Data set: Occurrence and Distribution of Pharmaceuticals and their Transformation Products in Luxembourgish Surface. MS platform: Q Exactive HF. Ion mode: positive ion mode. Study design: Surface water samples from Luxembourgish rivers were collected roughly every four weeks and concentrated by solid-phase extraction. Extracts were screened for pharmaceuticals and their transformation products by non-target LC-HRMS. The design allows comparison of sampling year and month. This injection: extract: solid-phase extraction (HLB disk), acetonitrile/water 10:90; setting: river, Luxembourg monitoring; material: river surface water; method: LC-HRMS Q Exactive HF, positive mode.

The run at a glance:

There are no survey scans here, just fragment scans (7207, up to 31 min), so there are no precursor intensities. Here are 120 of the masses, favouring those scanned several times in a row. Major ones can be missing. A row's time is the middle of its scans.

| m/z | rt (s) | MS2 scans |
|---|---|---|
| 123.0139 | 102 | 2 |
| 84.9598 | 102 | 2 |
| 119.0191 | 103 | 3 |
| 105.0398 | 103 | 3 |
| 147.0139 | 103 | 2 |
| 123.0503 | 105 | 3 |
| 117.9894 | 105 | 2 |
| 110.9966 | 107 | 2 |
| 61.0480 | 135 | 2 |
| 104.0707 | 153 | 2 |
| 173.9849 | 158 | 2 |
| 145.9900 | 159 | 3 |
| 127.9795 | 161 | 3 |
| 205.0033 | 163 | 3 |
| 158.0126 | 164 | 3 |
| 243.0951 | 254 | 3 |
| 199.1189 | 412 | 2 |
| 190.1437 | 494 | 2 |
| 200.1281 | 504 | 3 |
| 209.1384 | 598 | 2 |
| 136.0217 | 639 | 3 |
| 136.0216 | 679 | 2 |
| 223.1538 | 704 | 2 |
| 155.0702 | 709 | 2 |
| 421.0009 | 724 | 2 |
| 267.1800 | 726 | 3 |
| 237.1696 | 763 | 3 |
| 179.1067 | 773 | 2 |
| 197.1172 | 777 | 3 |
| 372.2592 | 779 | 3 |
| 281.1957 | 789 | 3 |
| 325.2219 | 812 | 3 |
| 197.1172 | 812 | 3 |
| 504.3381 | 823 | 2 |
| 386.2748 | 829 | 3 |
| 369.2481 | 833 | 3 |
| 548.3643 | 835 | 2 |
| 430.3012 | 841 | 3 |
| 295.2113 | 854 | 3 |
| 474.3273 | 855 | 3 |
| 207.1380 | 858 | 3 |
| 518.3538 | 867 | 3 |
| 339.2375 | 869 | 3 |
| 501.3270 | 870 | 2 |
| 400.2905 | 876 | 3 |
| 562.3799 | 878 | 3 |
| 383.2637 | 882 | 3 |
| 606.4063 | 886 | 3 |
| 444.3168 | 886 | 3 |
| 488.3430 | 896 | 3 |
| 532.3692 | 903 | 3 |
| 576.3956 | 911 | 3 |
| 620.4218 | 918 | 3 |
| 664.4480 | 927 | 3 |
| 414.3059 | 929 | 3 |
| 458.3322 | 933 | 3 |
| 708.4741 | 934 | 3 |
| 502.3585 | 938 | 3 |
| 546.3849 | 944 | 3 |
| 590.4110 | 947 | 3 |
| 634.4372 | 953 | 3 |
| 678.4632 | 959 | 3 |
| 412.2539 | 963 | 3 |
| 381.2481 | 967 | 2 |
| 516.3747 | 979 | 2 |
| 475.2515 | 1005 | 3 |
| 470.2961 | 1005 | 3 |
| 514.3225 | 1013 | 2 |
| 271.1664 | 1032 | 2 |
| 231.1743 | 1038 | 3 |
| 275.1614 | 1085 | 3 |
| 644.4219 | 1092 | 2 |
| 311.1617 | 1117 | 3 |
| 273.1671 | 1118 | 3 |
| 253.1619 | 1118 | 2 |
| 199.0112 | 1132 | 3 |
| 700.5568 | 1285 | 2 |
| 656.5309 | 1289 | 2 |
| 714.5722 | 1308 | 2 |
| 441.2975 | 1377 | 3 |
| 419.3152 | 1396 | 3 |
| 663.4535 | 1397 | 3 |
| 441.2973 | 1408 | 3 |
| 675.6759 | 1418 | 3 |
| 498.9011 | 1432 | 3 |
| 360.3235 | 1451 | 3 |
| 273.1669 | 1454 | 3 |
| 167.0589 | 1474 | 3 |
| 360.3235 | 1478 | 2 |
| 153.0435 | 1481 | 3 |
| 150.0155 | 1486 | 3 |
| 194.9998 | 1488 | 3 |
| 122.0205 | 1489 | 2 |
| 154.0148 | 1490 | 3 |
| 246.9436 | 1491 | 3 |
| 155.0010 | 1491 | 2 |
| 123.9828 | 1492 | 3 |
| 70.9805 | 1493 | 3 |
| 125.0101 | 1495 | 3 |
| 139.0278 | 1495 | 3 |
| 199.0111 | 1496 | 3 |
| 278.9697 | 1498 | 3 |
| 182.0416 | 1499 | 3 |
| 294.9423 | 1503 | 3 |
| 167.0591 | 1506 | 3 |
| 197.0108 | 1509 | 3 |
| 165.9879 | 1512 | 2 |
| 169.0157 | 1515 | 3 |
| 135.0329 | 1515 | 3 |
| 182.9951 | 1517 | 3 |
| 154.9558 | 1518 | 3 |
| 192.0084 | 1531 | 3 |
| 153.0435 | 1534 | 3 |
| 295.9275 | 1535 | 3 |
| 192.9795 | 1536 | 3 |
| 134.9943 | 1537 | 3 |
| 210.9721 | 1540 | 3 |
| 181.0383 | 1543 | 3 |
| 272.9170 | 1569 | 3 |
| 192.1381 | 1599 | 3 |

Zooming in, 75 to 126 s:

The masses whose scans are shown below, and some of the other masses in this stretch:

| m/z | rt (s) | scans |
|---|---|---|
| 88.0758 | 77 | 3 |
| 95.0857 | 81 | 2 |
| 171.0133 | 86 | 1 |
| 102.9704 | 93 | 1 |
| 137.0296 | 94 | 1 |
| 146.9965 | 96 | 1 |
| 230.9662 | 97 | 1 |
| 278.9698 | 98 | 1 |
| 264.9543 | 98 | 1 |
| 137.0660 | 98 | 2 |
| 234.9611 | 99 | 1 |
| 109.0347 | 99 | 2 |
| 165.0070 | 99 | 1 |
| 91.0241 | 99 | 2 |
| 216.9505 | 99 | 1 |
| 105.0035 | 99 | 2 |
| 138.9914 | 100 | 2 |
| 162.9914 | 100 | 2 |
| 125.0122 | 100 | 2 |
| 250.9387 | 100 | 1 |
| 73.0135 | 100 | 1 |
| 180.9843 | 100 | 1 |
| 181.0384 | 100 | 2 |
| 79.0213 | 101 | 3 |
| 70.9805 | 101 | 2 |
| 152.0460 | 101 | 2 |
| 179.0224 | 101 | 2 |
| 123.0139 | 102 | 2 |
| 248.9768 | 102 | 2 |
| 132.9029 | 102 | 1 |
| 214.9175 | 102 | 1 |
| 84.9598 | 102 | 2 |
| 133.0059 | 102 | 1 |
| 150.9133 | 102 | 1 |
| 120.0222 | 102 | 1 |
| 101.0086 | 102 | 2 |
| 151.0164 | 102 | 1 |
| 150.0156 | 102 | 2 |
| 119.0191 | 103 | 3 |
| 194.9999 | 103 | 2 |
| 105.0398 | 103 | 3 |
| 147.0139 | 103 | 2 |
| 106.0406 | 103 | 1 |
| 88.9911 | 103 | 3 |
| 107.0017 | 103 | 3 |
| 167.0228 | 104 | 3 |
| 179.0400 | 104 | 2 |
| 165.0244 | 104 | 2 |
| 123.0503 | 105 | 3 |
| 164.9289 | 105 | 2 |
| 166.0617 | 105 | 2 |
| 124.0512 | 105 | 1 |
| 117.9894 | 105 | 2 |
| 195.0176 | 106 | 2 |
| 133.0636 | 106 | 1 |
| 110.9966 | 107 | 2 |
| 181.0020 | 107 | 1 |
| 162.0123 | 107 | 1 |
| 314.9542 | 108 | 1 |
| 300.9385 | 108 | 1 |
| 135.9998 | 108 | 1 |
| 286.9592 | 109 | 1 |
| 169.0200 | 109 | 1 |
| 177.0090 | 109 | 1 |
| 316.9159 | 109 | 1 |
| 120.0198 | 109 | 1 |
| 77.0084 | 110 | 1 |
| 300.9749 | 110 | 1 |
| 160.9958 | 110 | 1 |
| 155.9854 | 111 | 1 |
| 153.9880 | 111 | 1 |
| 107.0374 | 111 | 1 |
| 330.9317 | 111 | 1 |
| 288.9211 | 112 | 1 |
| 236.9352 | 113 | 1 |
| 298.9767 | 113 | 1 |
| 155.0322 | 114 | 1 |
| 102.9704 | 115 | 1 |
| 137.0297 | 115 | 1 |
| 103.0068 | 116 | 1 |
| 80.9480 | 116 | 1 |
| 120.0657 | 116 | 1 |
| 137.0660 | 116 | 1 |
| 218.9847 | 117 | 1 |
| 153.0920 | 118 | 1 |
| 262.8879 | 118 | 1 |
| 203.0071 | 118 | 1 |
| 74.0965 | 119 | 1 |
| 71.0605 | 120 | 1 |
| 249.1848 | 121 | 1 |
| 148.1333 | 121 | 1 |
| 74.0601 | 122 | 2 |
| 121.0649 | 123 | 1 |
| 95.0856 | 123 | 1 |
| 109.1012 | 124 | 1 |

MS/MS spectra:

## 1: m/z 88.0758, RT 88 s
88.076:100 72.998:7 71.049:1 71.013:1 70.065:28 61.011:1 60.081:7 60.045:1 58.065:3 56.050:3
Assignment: C4H10NO+; most likely C4H9NO as [M+H]+. No structure assigned.
Ranked candidates for C4H9NO [M+H]+: 3-iminobutan-2-ol, CC(=N)C(C)O 6%; 4-iminobutan-2-ol, CC(O)CC=N 6%; 4-iminobutan-1-ol, N=CCCCO 5%; something else 83%
Annotated peaks: 56.050: C3H6N+; 58.065: C3H8N+; 60.081: C3H10N+; 70.065: C4H8N+; 71.049: C4H7O+; 88.076: C4H10NO+ precursor

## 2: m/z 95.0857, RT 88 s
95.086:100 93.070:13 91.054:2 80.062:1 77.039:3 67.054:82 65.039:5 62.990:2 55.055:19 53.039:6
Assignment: The ion is C7H11+.
Annotated peaks: 53.039: C4H5+; 55.055: C4H7+; 65.039: C5H5+; 67.054: C5H7+; 95.086: C7H11+ precursor

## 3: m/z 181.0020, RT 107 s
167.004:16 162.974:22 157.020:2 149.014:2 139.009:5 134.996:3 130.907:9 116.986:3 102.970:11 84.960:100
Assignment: Likely inorganic or metal-containing ion.

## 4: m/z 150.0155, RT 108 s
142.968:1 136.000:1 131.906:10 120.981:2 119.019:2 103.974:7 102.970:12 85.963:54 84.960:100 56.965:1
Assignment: Likely inorganic or metal-containing ion.

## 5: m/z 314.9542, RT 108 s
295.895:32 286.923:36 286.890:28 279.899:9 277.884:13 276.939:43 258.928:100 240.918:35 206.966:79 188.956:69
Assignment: Likely inorganic or metal-containing ion.

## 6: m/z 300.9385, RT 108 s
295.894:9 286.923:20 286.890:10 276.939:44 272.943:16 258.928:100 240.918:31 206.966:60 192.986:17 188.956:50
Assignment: Likely inorganic or metal-containing ion.

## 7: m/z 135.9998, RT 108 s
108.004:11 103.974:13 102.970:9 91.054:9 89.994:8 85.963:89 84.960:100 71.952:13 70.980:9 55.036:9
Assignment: Likely inorganic or metal-containing ion.

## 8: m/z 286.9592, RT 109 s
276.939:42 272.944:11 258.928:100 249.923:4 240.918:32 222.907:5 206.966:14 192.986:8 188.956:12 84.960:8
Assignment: Likely inorganic or metal-containing ion.

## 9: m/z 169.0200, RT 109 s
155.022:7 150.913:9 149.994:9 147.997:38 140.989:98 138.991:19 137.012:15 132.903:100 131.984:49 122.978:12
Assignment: Mass differences fit C2H4 to 140.989, C2H6O to 122.978. No confident formula. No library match.

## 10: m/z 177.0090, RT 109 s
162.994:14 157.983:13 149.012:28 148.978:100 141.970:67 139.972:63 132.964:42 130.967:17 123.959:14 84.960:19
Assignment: Likely inorganic or metal-containing ion.

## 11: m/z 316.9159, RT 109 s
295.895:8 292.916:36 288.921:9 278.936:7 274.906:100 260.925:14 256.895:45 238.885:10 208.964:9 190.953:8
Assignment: Likely inorganic or metal-containing ion.

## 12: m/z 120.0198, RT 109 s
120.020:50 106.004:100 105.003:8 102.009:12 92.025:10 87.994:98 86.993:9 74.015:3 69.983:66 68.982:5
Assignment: Tentative composition C5H2N3O+. May be an in-source fragment.

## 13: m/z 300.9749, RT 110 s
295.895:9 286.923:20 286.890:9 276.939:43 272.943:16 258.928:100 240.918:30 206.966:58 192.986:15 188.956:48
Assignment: Likely inorganic or metal-containing ion. A better scan would help confirm this.

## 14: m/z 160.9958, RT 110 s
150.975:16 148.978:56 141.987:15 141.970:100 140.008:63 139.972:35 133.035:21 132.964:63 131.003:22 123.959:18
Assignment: Mass differences fit C2H4 to 132.964. No confident formula. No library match.

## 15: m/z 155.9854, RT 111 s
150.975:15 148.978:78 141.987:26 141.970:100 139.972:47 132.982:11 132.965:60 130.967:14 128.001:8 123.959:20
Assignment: Likely inorganic or metal-containing ion.

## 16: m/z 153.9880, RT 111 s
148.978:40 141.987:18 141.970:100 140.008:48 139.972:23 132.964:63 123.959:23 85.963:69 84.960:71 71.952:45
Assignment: Likely inorganic or metal-containing ion.

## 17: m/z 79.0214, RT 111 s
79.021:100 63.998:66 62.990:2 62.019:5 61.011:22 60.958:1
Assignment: Best structure, with high confidence: Dimethyl sulfoxide, C[S+](C)[O-] (C2H6OS, [M+H]+).
Ranked candidates for C2H6OS [M+H]+: Dimethyl sulfoxide, C[S+](C)[O-] 90%; something else 10%
Annotated peaks: 61.011: C2H5S+; 79.021: C2H7OS+ precursor

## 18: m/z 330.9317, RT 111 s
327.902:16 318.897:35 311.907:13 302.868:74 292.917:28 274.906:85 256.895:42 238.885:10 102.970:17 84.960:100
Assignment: Likely inorganic or metal-containing ion.

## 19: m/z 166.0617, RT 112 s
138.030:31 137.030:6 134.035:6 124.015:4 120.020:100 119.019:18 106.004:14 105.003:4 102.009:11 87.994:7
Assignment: C7H8N3O2+; most likely C7H7N3O2 as [M+H]+. No structure assigned.
Annotated peaks: 106.004: C4N3O+; 124.015: C4H2N3O2+; 134.035: C6H4N3O+; 138.030: C5H4N3O2+

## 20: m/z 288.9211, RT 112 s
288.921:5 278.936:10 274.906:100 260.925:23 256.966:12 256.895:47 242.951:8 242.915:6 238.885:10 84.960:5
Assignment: Likely inorganic or metal-containing ion.

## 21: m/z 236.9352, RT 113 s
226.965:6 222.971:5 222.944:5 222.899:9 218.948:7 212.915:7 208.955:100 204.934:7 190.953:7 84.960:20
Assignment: Likely inorganic or metal-containing ion.

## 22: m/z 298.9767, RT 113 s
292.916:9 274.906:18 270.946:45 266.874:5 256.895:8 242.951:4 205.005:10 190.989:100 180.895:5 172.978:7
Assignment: Likely inorganic or metal-containing ion.

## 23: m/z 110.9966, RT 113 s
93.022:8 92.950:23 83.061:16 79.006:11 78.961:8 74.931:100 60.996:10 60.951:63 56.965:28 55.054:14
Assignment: Reads as calcium adduct ion (CaCH6NONa+). A better scan would help confirm this.

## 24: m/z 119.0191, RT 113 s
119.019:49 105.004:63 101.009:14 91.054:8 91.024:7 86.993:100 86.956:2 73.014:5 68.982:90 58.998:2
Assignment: Reads as magnesium adduct ion (MgC2H7O4+).

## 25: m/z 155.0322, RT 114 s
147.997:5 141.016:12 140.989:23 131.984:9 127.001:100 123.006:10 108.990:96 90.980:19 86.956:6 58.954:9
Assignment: Mass differences fit C2H4 to 127.001, C2H6O to 108.990. No confident formula. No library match.

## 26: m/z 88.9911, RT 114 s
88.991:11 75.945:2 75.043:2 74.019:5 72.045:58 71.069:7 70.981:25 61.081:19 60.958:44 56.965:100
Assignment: Likely inorganic or metal-containing ion. A better scan would help confirm this.

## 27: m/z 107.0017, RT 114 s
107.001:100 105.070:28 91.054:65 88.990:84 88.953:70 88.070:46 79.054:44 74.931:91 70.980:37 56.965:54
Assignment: Likely inorganic or metal-containing ion. A better scan would help confirm this.

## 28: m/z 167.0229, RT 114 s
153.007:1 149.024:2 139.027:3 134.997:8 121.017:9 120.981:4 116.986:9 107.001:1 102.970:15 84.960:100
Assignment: Reads as calcium adduct ion (CaC3H11O5+).

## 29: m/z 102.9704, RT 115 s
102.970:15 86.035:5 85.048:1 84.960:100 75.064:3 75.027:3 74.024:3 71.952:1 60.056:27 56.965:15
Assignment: Mass differences fit H2O to 84.960, CH2O2 to 56.965. No confident formula. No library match.

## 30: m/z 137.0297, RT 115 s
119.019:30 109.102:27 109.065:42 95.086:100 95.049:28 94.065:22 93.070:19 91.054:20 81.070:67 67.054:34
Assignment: Reads as magnesium adduct ion (MgC2H9O5+). A better scan would help confirm this.

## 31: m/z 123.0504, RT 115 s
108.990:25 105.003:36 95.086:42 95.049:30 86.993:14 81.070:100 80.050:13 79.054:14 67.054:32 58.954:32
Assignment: No confident formula. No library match.

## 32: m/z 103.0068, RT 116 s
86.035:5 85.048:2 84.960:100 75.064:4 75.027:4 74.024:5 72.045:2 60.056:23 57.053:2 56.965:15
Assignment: Reads as calcium adduct ion (CaC2H7O2+).

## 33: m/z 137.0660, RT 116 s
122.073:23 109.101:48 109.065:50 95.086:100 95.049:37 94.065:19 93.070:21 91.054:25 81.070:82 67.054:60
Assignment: No confident formula. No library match.

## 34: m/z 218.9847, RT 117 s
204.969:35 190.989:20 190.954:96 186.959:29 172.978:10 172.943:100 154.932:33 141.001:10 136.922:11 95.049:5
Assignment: Tentative composition C7H4N2NaO3S+. The call may need more than this one scan.

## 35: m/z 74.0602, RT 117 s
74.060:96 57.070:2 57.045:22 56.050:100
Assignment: C3H8NO+; most likely C3H7NO as [M+H]+. No structure assigned. A better scan would help confirm this.
Ranked candidates for C3H7NO [M+H]+: N-Methylacetamide, CNC(C)=O 31%; Dimethylformamide, CN(C)C=O 7%; Oxazolidine, C1COCN1 4%; Acetone oxime, CC(C)=NO 4%; Propanamide, CCC(N)=O 4%; something else 50%
Annotated peaks: 56.050: C3H6N+; 74.060: C3H8NO+ precursor

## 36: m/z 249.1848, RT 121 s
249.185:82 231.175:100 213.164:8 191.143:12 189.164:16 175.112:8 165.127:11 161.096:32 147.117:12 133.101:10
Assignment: C16H25O2+; most likely C16H24O2 as [M+H]+. No structure assigned.
Annotated peaks: 133.101: C10H13+; 147.117: C11H15+; 161.096: C11H13O+; 165.127: C11H17O+; 175.112: C12H15O+; 189.164: C14H21+; 191.143: C13H19O+; 213.164: C16H21+; 231.175: C16H23O+; 249.185: C16H25O2+ precursor

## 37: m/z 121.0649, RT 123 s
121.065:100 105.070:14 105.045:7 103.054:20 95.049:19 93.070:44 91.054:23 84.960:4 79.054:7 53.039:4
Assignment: The ion is C8H9O+. Class: Benzene and substituted derivatives.
Annotated peaks: 53.039: C4H5+; 79.054: C6H7+; 91.054: C7H7+; 93.070: C7H9+; 95.049: C6H7O+; 103.054: C8H7+; 121.065: C8H9O+ precursor

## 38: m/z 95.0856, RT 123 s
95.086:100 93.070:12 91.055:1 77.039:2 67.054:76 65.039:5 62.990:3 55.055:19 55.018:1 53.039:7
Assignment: The ion is C7H11+.
Annotated peaks: 53.039: C4H5+; 55.055: C4H7+; 65.039: C5H5+; 67.054: C5H7+; 95.086: C7H11+ precursor

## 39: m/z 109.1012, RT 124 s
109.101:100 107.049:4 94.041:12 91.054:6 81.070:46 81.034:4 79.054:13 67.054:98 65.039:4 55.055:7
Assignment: The ion is C8H13+.
Annotated peaks: 55.055: C4H7+; 67.054: C5H7+; 79.054: C6H7+; 81.070: C6H9+; 109.101: C8H13+ precursor

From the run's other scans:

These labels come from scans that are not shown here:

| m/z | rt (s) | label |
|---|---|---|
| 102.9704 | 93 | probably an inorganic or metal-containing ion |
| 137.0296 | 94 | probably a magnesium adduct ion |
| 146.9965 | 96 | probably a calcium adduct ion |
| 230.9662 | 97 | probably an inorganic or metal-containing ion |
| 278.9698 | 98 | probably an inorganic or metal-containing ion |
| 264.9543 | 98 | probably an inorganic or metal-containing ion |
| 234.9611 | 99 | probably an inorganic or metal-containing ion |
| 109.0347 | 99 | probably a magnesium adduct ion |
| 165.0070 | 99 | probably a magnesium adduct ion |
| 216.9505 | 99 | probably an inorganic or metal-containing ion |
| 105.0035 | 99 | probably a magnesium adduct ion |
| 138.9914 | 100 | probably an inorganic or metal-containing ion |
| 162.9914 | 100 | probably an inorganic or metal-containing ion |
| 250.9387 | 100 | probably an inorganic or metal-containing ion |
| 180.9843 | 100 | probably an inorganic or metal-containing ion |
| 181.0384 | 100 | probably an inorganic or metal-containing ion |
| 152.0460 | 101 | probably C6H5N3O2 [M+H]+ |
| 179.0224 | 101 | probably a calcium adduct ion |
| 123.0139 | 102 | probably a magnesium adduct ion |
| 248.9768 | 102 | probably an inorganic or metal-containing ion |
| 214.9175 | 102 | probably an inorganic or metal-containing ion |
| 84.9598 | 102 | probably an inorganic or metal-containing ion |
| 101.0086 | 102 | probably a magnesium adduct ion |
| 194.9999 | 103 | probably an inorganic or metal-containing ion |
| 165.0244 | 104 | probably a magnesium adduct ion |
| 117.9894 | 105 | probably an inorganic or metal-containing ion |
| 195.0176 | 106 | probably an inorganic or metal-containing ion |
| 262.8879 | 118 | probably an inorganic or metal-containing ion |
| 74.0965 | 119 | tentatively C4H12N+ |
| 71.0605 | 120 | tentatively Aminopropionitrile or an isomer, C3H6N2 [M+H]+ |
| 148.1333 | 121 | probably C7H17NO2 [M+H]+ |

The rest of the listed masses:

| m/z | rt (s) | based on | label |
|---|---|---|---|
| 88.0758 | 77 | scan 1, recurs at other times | probably C4H9NO [M+H]+ (perhaps background, or a peak's tail) |
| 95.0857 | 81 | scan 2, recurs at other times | C7H11+ (perhaps background, or a peak's tail) |
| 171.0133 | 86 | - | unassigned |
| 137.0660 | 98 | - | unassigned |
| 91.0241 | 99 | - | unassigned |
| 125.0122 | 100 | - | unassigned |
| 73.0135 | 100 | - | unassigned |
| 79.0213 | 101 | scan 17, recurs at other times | Dimethyl sulfoxide, C2H6OS [M+H]+, usually a lab contaminant (perhaps background, or a peak's tail) |
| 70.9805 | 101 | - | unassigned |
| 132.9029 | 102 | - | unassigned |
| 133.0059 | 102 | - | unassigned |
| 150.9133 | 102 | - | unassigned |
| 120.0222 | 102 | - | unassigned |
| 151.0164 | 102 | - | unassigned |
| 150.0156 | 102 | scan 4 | probably an inorganic or metal-containing ion |
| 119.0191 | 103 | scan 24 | probably a magnesium adduct ion |
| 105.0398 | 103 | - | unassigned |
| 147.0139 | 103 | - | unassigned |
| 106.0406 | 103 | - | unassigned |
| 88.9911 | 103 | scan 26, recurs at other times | probably an inorganic or metal-containing ion (perhaps background, or a peak's tail) |
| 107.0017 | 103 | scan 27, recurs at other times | probably an inorganic or metal-containing ion (perhaps background, or a peak's tail) |
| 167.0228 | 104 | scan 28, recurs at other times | probably a calcium adduct ion (perhaps background, or a peak's tail) |
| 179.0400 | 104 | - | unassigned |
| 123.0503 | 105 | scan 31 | unassigned |
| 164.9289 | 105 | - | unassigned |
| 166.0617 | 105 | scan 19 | probably C7H7N3O2 [M+H]+ |
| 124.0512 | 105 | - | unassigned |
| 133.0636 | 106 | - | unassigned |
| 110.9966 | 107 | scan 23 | probably a calcium adduct ion |
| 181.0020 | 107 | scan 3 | probably an inorganic or metal-containing ion |
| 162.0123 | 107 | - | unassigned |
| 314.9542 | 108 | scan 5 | probably an inorganic or metal-containing ion |
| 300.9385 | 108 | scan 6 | probably an inorganic or metal-containing ion |
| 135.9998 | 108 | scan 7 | probably an inorganic or metal-containing ion |
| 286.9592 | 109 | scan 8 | probably an inorganic or metal-containing ion |
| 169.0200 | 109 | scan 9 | unassigned |
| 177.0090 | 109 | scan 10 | probably an inorganic or metal-containing ion |
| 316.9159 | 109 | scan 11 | probably an inorganic or metal-containing ion |
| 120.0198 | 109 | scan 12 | tentatively C5H2N3O+ |
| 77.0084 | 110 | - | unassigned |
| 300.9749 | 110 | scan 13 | probably an inorganic or metal-containing ion |
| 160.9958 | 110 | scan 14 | unassigned |
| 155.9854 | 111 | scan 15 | probably an inorganic or metal-containing ion |
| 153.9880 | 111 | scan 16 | probably an inorganic or metal-containing ion |
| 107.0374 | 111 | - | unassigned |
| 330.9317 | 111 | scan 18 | probably an inorganic or metal-containing ion |
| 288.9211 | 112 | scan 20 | probably an inorganic or metal-containing ion |
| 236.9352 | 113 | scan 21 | probably an inorganic or metal-containing ion |
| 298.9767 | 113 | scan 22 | probably an inorganic or metal-containing ion |
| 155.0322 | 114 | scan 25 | unassigned |
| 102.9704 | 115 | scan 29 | unassigned |
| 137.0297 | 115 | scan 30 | probably a magnesium adduct ion |
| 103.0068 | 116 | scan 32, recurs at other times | probably a calcium adduct ion (perhaps background, or a peak's tail) |
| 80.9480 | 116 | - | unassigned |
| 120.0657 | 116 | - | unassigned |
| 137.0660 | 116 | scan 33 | unassigned |
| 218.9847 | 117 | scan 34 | tentatively C7H4N2NaO3S+ |
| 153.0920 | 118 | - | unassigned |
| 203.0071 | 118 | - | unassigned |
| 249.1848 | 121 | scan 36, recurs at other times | probably C16H24O2 [M+H]+ (perhaps background, or a peak's tail) |
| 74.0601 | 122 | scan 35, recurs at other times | probably C3H7NO [M+H]+ (perhaps background, or a peak's tail) |
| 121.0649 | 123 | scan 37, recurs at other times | C8H9O+ (perhaps background, or a peak's tail) |
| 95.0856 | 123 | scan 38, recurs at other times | C7H11+ (perhaps background, or a peak's tail) |
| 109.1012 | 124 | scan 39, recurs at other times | C8H13+ (perhaps background, or a peak's tail) |